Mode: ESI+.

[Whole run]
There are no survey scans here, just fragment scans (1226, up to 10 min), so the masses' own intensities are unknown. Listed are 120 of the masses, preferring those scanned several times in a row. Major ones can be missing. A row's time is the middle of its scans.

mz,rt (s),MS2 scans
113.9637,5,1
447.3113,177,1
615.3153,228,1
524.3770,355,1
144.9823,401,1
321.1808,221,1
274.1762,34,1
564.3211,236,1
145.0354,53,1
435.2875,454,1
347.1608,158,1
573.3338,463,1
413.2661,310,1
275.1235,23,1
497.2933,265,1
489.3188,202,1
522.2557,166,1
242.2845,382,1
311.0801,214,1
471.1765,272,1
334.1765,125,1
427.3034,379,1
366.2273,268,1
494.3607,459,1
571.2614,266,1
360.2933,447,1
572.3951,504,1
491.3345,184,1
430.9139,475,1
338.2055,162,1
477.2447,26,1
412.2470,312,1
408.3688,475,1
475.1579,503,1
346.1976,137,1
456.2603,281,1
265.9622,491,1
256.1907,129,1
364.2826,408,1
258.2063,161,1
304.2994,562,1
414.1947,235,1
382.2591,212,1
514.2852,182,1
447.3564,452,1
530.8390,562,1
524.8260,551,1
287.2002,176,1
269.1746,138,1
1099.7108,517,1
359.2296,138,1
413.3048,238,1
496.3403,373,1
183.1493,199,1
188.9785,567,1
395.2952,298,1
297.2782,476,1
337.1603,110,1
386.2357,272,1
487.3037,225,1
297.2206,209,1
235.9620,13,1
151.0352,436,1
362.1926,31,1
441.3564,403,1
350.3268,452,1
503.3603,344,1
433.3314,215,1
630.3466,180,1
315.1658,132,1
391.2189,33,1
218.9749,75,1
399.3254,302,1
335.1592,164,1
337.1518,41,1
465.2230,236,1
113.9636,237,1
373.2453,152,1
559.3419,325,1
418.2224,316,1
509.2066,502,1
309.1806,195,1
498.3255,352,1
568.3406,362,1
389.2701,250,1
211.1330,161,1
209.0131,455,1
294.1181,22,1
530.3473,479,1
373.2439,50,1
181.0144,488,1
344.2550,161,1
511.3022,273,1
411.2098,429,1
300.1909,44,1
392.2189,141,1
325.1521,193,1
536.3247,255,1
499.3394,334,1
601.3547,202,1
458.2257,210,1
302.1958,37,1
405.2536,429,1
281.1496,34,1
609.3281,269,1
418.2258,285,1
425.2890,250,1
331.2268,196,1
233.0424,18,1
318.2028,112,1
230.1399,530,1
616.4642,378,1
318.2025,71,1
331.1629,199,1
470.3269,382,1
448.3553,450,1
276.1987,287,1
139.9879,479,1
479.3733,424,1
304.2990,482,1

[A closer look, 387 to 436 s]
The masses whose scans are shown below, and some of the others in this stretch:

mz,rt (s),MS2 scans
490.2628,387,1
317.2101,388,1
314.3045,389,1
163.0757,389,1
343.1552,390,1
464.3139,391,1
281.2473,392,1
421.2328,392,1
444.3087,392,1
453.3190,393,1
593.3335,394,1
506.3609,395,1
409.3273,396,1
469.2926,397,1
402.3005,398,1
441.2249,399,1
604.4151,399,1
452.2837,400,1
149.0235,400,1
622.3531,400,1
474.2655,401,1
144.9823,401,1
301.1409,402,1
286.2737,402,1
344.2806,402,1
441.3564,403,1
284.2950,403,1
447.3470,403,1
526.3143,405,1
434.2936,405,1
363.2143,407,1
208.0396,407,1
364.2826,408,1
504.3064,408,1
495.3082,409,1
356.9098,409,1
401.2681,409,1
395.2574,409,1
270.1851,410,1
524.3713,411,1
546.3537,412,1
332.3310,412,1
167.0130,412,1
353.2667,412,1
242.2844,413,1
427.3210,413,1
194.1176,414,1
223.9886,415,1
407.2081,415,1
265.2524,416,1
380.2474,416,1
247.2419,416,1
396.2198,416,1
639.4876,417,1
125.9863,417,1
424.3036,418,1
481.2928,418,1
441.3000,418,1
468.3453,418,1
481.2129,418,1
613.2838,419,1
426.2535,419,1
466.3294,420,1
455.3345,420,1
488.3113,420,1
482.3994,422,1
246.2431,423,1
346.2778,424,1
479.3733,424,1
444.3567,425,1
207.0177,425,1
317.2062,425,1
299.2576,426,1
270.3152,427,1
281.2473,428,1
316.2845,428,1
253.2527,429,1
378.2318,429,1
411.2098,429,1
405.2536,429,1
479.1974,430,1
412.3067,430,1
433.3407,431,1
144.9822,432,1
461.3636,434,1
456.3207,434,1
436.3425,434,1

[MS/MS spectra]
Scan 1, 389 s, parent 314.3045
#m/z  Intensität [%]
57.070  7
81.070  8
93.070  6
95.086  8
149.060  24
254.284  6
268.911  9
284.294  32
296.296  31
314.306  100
Peaks explained: 296.296 C19H38NO+, 284.294 C18H38NO+, 254.284 C17H36N+, 95.086 C7H11+, 81.070 C6H9+, 57.070 C4H9+. Tentative composition C19H40NO2+.

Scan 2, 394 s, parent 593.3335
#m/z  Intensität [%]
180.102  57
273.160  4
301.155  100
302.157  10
Fragment formulas: 301.155 C17H21N2O3+, 273.160 C16H21N2O2+, 180.102 C10H14NO2+. Composition C33H45N4O6+; not identified further.

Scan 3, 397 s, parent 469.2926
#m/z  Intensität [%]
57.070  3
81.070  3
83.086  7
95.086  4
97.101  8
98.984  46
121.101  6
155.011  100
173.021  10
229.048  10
Assigned product ions: 229.048 C6H14O7P+, 155.011 C3H8O5P+, 98.984 H4O4P+. Lipid LPG O-16:1 (C22H45O8P, [M+H]+); chains and positions are not fixed.

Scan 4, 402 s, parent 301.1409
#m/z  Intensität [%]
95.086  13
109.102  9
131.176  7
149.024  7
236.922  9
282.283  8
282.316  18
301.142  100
Assigned product ions: 109.102 C8H13+, 95.086 C7H11+. Likely formula C16H22O4 ([M+Na]+, ion C16H22NaO4+).

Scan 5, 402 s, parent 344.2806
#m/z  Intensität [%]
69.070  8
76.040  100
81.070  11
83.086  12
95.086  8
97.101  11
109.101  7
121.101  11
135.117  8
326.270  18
Fragment formulas: 326.270 C19H36NO3+, 121.101 C9H13+, 97.101 C7H13+, 83.086 C6H11+, 81.070 C6H9+, 76.040 C2H6NO2+. Composition C19H38NO4+; not identified further.

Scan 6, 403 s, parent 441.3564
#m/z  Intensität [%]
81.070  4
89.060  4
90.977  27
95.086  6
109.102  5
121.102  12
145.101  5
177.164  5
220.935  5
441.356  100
Low-mass fragments fit 145.101 C11H13+, 121.102 C9H13+, 109.102 C8H13+, 95.086 C7H11+, 89.060 C4H9O2+. Often a marker: 89.060 (polyethylene glycol unit); isomers are possible.

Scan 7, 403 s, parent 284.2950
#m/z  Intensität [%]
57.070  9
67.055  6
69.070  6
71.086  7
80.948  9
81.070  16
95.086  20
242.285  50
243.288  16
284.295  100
Assigned product ions: 242.285 C16H36N+, 95.086 C7H11+, 81.070 C6H9+, 57.070 C4H9+. [M+H]+ of C18H37NO; a weak lead is N-hexadecylacetamide, CCCCCCCCCCCCCCCCNC(C)=O or something close to it.

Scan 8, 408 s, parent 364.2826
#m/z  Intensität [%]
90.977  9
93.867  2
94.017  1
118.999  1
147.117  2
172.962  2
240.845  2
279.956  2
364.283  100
Composition C20H39NNaO3+; not identified further. This ion alone may not settle the call.

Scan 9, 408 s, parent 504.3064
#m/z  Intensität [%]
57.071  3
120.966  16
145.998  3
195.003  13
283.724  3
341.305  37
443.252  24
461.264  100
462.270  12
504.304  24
Peaks explained: 461.264 C21H43NaO7P+, 443.252 C21H41NaO6P+, 341.305 C21H41O3+, 195.003 C3H9NaO6P+. [M+Na]+ of LPE 18:0, C23H48NO7P; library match, given at the level the spectrum supports.

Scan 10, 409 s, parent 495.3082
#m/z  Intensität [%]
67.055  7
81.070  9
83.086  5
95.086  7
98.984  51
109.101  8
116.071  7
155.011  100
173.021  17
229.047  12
Assigned product ions: 173.021 C3H10O6P+, 155.011 C3H8O5P+, 98.984 H4O4P+. Likely formula C24H47O8P ([M+H]+, ion C24H48O8P+).

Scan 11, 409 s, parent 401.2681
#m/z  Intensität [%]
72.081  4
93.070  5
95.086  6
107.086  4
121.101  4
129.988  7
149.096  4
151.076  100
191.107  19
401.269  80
Assigned product ions: 191.107 C12H15O2+, 151.076 C9H11O2+, 95.086 C7H11+. Likely formula C25H36O4 ([M+H]+, ion C25H37O4+).
Structure candidates for C25H36O4 [M+H]+, most likely first: 11'-carboxy-gamma-tocotrienol, CC(=CCCC1(C)CCc2cc(O)c(C)c(C)c2O1)CCC=C(C)CCC(=O)O: 44% | COc1cc(C)c2c(c1)CCC(C)(CCC=C(C)CCC=C(C)CCC(=O)O)O2 (in silico): 4% | none of these: 52%

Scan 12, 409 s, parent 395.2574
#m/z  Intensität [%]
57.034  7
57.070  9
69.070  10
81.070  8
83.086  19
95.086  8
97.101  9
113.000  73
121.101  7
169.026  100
Candidate ion formulas, none certain: C19H40O6P+, score 0.28. Low-mass fragments fit 97.101 C7H13+, 83.086 C6H11+, 81.070 C6H9+, 69.070 C5H9+, 57.070 C4H9+.

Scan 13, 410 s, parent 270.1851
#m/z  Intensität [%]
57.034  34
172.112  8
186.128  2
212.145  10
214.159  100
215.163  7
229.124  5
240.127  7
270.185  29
Fragment formulas: 214.159 C15H20N+, 212.145 C15H18N+, 172.112 C12H14N+, 57.034 C3H5O+. Likely formula C18H23NO ([M+H]+, ion C18H24NO+).

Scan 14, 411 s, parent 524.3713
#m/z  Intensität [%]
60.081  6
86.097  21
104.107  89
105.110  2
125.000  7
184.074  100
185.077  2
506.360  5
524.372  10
Fragments: 184.074 C5H15NO4P+, 125.000 C2H6O4P+, 104.107 C5H14NO+, 86.097 C5H12N+. Level 3: LPC 18:0 | C26H54NO7P | [M+H]+.

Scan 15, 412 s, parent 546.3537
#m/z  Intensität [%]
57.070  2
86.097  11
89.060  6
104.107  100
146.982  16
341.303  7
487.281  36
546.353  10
Appears at about the same time as scan 14, and the two masses fit one molecule, C26H54NO7P, as [M+H]+ there and [M+Na]+ here. Losses: C3H9N (trimethylamine) to 487.281. Marker ions: 104.107 choline. Lipid LPC 18:0 (C26H54NO7P, [M+Na]+), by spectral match.

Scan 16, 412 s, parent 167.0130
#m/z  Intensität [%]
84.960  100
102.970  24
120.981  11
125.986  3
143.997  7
Reads as inorganic or metal-containing ion.

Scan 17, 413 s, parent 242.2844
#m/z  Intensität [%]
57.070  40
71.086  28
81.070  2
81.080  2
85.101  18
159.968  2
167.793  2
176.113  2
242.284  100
Assigned ions: 71.086 C5H11+, 57.070 C4H9+. Composition C16H36N+; not identified further.

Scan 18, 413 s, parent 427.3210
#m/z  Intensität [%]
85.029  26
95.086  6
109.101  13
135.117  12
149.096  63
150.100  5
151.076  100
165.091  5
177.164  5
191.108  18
Assigned product ions: 191.108 C12H15O2+, 151.076 C9H11O2+, 149.096 C10H13O+, 135.117 C10H15+, 109.101 C8H13+, 85.029 C4H5O2+. Likely formula C28H42O3 ([M+H]+, ion C28H43O3+).

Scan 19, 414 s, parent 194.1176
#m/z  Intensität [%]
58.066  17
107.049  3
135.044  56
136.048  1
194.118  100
Fragments: 135.044 C8H7O2+, 58.066 C3H8N+. Tentatively (4-carboxyphenyl)methyl-trimethylazanium, C[N+](C)(C)Cc1ccc(C(=O)O)cc1 (C11H16NO2, [M]+).
Structure candidates for C11H16NO2 [M]+, most likely first: (4-carboxyphenyl)methyl-trimethylazanium, C[N+](C)(C)Cc1ccc(C(=O)O)cc1: 58% | (3-carboxyphenyl)methyl-trimethylazanium, C[N+](C)(C)Cc1cccc(C(=O)O)c1: 6% | none of these: 36%

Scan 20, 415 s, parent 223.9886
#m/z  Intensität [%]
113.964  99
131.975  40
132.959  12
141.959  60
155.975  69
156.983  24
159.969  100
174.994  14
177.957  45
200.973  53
Reads as inorganic or metal-containing ion.

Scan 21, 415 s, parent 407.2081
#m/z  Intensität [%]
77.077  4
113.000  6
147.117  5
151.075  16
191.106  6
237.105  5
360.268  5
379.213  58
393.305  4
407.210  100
Assigned product ions: 379.213 C22H27N4O2+, 191.106 C12H15O2+, 151.075 C9H11O2+. Likely formula C23H26N4O3 ([M+H]+, ion C23H27N4O3+).

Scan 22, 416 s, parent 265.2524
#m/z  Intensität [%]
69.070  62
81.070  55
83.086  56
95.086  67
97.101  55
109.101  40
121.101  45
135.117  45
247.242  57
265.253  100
Assigned ions: 95.086 C7H11+, 69.070 C5H9+. Composition C18H33O+; not identified further.

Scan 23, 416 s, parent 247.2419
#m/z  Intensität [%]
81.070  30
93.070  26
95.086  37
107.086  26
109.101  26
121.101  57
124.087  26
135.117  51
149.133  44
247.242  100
Peaks explained: 149.133 C11H17+, 135.117 C10H15+, 121.101 C9H13+, 95.086 C7H11+. Composition C18H31+; not identified further.

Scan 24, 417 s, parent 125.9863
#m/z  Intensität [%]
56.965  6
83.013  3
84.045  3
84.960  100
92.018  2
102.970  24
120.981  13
Probably not a sample metabolite as such: calcium adduct ion, CaC3H4NO2+.

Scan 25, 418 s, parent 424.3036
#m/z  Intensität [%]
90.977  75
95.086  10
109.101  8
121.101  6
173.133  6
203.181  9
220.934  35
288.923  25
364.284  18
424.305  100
Losses from the precursor: C2H4O2 to 364.284. Low-mass fragments fit 173.133 C13H17+, 121.101 C9H13+, 109.101 C8H13+, 95.086 C7H11+.

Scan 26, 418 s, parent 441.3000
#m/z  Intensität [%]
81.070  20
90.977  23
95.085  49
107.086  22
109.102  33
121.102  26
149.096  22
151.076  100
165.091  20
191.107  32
Assigned ions: 191.107 C12H15O2+, 151.076 C9H11O2+, 109.102 C8H13+, 95.085 C7H11+. Tentative composition C28H41O4+.
Structure candidates for C28H40O4 [M+H]+, most likely first: 13'-carboxy-gamma-tocotrienol, CC(=CCCC(C)=CCCC1(C)CCc2cc(O)c(C)c(C)c2O1)CCC=C(C)C(=O)O: 33% | CC(=CCCC1(C)CCc2cc(O)cc(C)c2O1)CCC=C(C)CC(C)C=C(C)C(=O)O: 5% | CC(=CCCC(C)=CCCC1(C)CCc2c(C)c(O)cc(C)c2O1)CCC=C(C)C(=O)O: 3% | none of these: 59%

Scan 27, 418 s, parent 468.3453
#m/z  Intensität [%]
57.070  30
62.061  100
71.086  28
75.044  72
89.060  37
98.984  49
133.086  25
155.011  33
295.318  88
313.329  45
Fragments: 98.984 H4O4P+, 75.044 C3H7O2+, 62.061 C2H8NO+. Tentatively the lipid LPE O-18:0 (C23H50NO6P, [M+H]+).

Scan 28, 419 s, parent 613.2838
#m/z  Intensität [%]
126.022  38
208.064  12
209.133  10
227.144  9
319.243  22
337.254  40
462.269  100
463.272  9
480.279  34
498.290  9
Peaks explained: 480.279 C22H42NO10+, 337.254 C24H33O+, 227.144 C16H19O+, 208.064 C7H14NO4S+, 126.022 C2H8NO3S+. [M+NH4]+ of C26H45NO10S2; a weak lead is 3-Sulfocholyltaurine, CC(CCC(=O)NCCS(=O)(=O)O)C1CCC2C3C(O)CC4CC(OS(=O)(=O)O)CCC4(C)C3CC(O)C12C or something close to it.
Structure candidates for C26H45NO10S2 [M+NH4]+, most likely first: 3-Sulfocholyltaurine, CC(CCC(=O)NCCS(=O)(=O)O)C1CCC2C3C(O)CC4CC(OS(=O)(=O)O)CCC4(C)C3CC(O)C12C: 28% | CC(CCC(=O)NCCS(=O)(=O)O)C1CCC2C3C(OS(=O)(=O)O)CC4CC(O)CCC4(C)C3CC(O)C12C: 14% | CC(CCC(=O)NCCS(=O)(=O)O)C1CCC2C3C(O)CC4CC(O)CCC4(C)C3CC(OS(=O)(=O)O)C12C (in silico): 3% | none of these: 55%

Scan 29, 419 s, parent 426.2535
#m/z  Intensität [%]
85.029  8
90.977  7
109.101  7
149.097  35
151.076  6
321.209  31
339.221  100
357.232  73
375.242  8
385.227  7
Low-mass fragments fit 149.097 C10H13O+, 109.101 C8H13+, 85.029 C4H5O2+.

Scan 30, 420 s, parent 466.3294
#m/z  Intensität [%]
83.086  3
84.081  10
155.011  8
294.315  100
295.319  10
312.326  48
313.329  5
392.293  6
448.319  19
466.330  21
Likely formula C23H48NO6P ([M+H]+, ion C23H49NO6P+). Likely class: Glycerophospholipids.
Structure candidates for C23H48NO6P [M+H]+, most likely first: CCCCCCCCC=CCCCCCCCCNCCOP(=O)(O)OCC(O)CO (in silico): 9% | none of these: 91%

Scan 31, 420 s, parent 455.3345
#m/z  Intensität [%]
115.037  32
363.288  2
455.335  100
Likely formula C24H48O6 ([M+Na]+, ion C24H48NaO6+).

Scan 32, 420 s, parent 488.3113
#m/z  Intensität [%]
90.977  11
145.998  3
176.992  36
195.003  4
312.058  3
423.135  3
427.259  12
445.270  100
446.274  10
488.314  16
Elutes with scan 30, and together they fit one molecule, C23H48NO6P, as [M+H]+ there and [M+Na]+ here. Assigned product ions: 445.270 C21H43NaO6P+, 427.259 C21H41NaO5P+, 176.992 C3H7NaO5P+. Probably LPE O-18:1, C23H48NO6P, as [M+Na]+.

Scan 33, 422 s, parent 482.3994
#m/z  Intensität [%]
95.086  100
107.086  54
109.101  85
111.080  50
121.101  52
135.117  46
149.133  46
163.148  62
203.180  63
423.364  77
Composition C32H52NO2+; not identified further. This ion alone may not settle the call.

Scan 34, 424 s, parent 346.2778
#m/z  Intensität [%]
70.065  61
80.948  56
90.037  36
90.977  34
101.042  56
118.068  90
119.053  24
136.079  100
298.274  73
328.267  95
Assigned product ions: 328.267 C19H38NOS+, 136.079 C5H14NOS+. Likely formula C19H39NO2S ([M+H]+, ion C19H40NO2S+).

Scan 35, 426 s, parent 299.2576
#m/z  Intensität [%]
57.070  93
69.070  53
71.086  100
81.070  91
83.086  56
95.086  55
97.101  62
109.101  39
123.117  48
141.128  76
Composition C18H35O3+; not identified further.

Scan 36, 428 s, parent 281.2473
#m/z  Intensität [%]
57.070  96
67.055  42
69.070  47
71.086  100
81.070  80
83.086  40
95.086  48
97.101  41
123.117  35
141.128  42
Fragment formulas: 81.070 C6H9+, 71.086 C5H11+, 57.070 C4H9+. Composition C18H33O2+; not identified further.

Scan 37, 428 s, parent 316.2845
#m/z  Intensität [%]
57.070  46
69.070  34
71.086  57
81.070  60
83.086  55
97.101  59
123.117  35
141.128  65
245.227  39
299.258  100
Fragments: 299.258 C18H35O3+, 141.128 C9H17O+, 81.070 C6H9+. Composition C18H38NO3+; not identified further.

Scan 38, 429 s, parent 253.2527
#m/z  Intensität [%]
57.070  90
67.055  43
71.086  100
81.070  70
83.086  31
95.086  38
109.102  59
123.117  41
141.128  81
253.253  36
Peaks explained: 141.128 C9H17O+, 71.086 C5H11+, 57.070 C4H9+. Composition C17H33O+; not identified further.

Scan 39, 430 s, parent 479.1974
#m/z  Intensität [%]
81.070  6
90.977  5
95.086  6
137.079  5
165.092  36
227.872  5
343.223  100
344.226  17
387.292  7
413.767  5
Low-mass fragments fit 95.086 C7H11+, 81.070 C6H9+.

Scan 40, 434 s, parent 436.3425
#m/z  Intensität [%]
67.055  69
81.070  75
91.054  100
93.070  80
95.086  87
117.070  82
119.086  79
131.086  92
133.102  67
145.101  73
Assigned ions: 131.086 C10H11+, 117.070 C9H9+, 95.086 C7H11+, 91.054 C7H7+. Composition C26H46NO4+; not identified further.

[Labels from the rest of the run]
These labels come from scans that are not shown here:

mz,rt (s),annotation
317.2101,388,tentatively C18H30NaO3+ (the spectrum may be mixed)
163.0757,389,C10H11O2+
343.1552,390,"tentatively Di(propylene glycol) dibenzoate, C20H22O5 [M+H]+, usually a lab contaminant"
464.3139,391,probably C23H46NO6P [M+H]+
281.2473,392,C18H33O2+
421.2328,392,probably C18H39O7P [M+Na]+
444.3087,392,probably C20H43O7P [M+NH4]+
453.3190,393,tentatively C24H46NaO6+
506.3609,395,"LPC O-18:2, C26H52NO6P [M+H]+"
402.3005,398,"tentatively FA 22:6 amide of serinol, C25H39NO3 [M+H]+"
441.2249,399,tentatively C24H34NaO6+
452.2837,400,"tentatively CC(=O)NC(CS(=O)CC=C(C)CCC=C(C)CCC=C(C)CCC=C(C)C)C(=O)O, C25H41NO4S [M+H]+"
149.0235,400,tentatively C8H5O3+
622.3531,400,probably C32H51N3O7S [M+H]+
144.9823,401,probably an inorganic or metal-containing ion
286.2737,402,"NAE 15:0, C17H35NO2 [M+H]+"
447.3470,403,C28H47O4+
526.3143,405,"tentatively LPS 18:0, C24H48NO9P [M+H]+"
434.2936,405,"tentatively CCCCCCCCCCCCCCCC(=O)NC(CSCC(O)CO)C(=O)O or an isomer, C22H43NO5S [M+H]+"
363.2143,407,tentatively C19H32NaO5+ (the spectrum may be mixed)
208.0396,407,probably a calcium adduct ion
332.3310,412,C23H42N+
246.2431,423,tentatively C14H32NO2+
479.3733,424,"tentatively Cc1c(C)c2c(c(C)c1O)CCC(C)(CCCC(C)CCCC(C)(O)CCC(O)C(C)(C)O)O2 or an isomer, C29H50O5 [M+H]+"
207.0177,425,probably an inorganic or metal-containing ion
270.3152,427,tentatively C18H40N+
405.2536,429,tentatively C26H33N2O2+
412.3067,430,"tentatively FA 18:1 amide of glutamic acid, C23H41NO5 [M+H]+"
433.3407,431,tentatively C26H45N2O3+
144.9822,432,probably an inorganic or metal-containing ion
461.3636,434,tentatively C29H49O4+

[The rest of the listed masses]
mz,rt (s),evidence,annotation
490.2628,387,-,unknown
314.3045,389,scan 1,tentatively C19H40NO2+
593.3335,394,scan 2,C33H45N4O6+
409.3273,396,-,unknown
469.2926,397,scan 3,"LPG O-16:1, C22H45O8P [M+H]+"
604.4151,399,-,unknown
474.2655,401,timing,probably [M+Na]+ of the molecule that gives 452.2837 (C25H41NO4S)
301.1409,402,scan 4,probably C16H22O4 [M+Na]+
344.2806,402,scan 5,C19H38NO4+
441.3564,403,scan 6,unknown
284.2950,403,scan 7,"tentatively N-hexadecylacetamide or an isomer, C18H37NO [M+H]+"
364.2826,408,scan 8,probably C20H39NNaO3+
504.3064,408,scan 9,"putatively LPE 18:0, C23H48NO7P [M+Na]+"
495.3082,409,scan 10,probably C24H47O8P [M+H]+
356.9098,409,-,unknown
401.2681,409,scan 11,probably C25H36O4 [M+H]+
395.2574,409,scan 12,unknown
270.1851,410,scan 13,probably C18H23NO [M+H]+
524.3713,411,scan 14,"LPC 18:0, C26H54NO7P [M+H]+"
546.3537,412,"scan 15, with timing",probably [M+Na]+ of the molecule that gives 524.3713 (LPC 18:0)
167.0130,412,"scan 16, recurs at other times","probably an inorganic or metal-containing ion (perhaps background, or a peak's tail)"
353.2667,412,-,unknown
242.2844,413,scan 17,C16H36N+
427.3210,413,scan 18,probably C28H42O3 [M+H]+
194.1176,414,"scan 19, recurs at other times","tentatively (4-carboxyphenyl)methyl-trimethylazanium, C11H16NO2 [M]+, usually a lab contaminant (perhaps background, or a peak's tail)"
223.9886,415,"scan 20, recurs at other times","probably an inorganic or metal-containing ion (perhaps background, or a peak's tail)"
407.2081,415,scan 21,probably C23H26N4O3 [M+H]+
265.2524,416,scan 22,C18H33O+
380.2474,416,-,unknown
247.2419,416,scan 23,C18H31+
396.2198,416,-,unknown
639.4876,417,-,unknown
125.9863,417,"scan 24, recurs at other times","probably a calcium adduct ion (perhaps background, or a peak's tail)"
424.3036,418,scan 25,unknown
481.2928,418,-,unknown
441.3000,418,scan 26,tentatively C28H41O4+
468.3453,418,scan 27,"tentatively LPE O-18:0, C23H50NO6P [M+H]+"
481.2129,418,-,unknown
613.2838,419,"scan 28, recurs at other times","tentatively 3-Sulfocholyltaurine or an isomer, C26H45NO10S2 [M+NH4]+ (perhaps background, or a peak's tail)"
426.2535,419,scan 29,unknown
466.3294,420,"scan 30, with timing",probably [M+H]+ of the molecule that gives 488.3113 (likely LPE O-18:1)
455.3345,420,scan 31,probably C24H48O6 [M+Na]+
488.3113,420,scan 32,"likely LPE O-18:1, C23H48NO6P [M+Na]+"
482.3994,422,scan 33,probably C32H52NO2+
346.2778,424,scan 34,probably C19H39NO2S [M+H]+
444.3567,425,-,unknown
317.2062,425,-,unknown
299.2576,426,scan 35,C18H35O3+
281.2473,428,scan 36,C18H33O2+
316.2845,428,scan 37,C18H38NO3+
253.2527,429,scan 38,C17H33O+
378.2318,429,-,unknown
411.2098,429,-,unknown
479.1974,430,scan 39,unknown
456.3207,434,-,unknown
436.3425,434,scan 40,C26H46NO4+

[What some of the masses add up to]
- At 400 s, 2 masses probably come from one molecule, tentatively CC(=O)NC(CS(=O)CC=C(C)CCC=C(C)CCC=C(C)CCC=C(C)C)C(=O)O (C25H41NO4S): 452.2837 [M+H]+ and 474.2655 [M+Na]+.
- At 411 s, 2 masses probably come from one molecule, LPC 18:0 (C26H54NO7P): 524.3713 [M+H]+ and 546.3537 [M+Na]+.
- At 420 s, 2 masses probably come from one molecule, likely LPE O-18:1 (C23H48NO6P): 488.3113 [M+Na]+ and 466.3294 [M+H]+.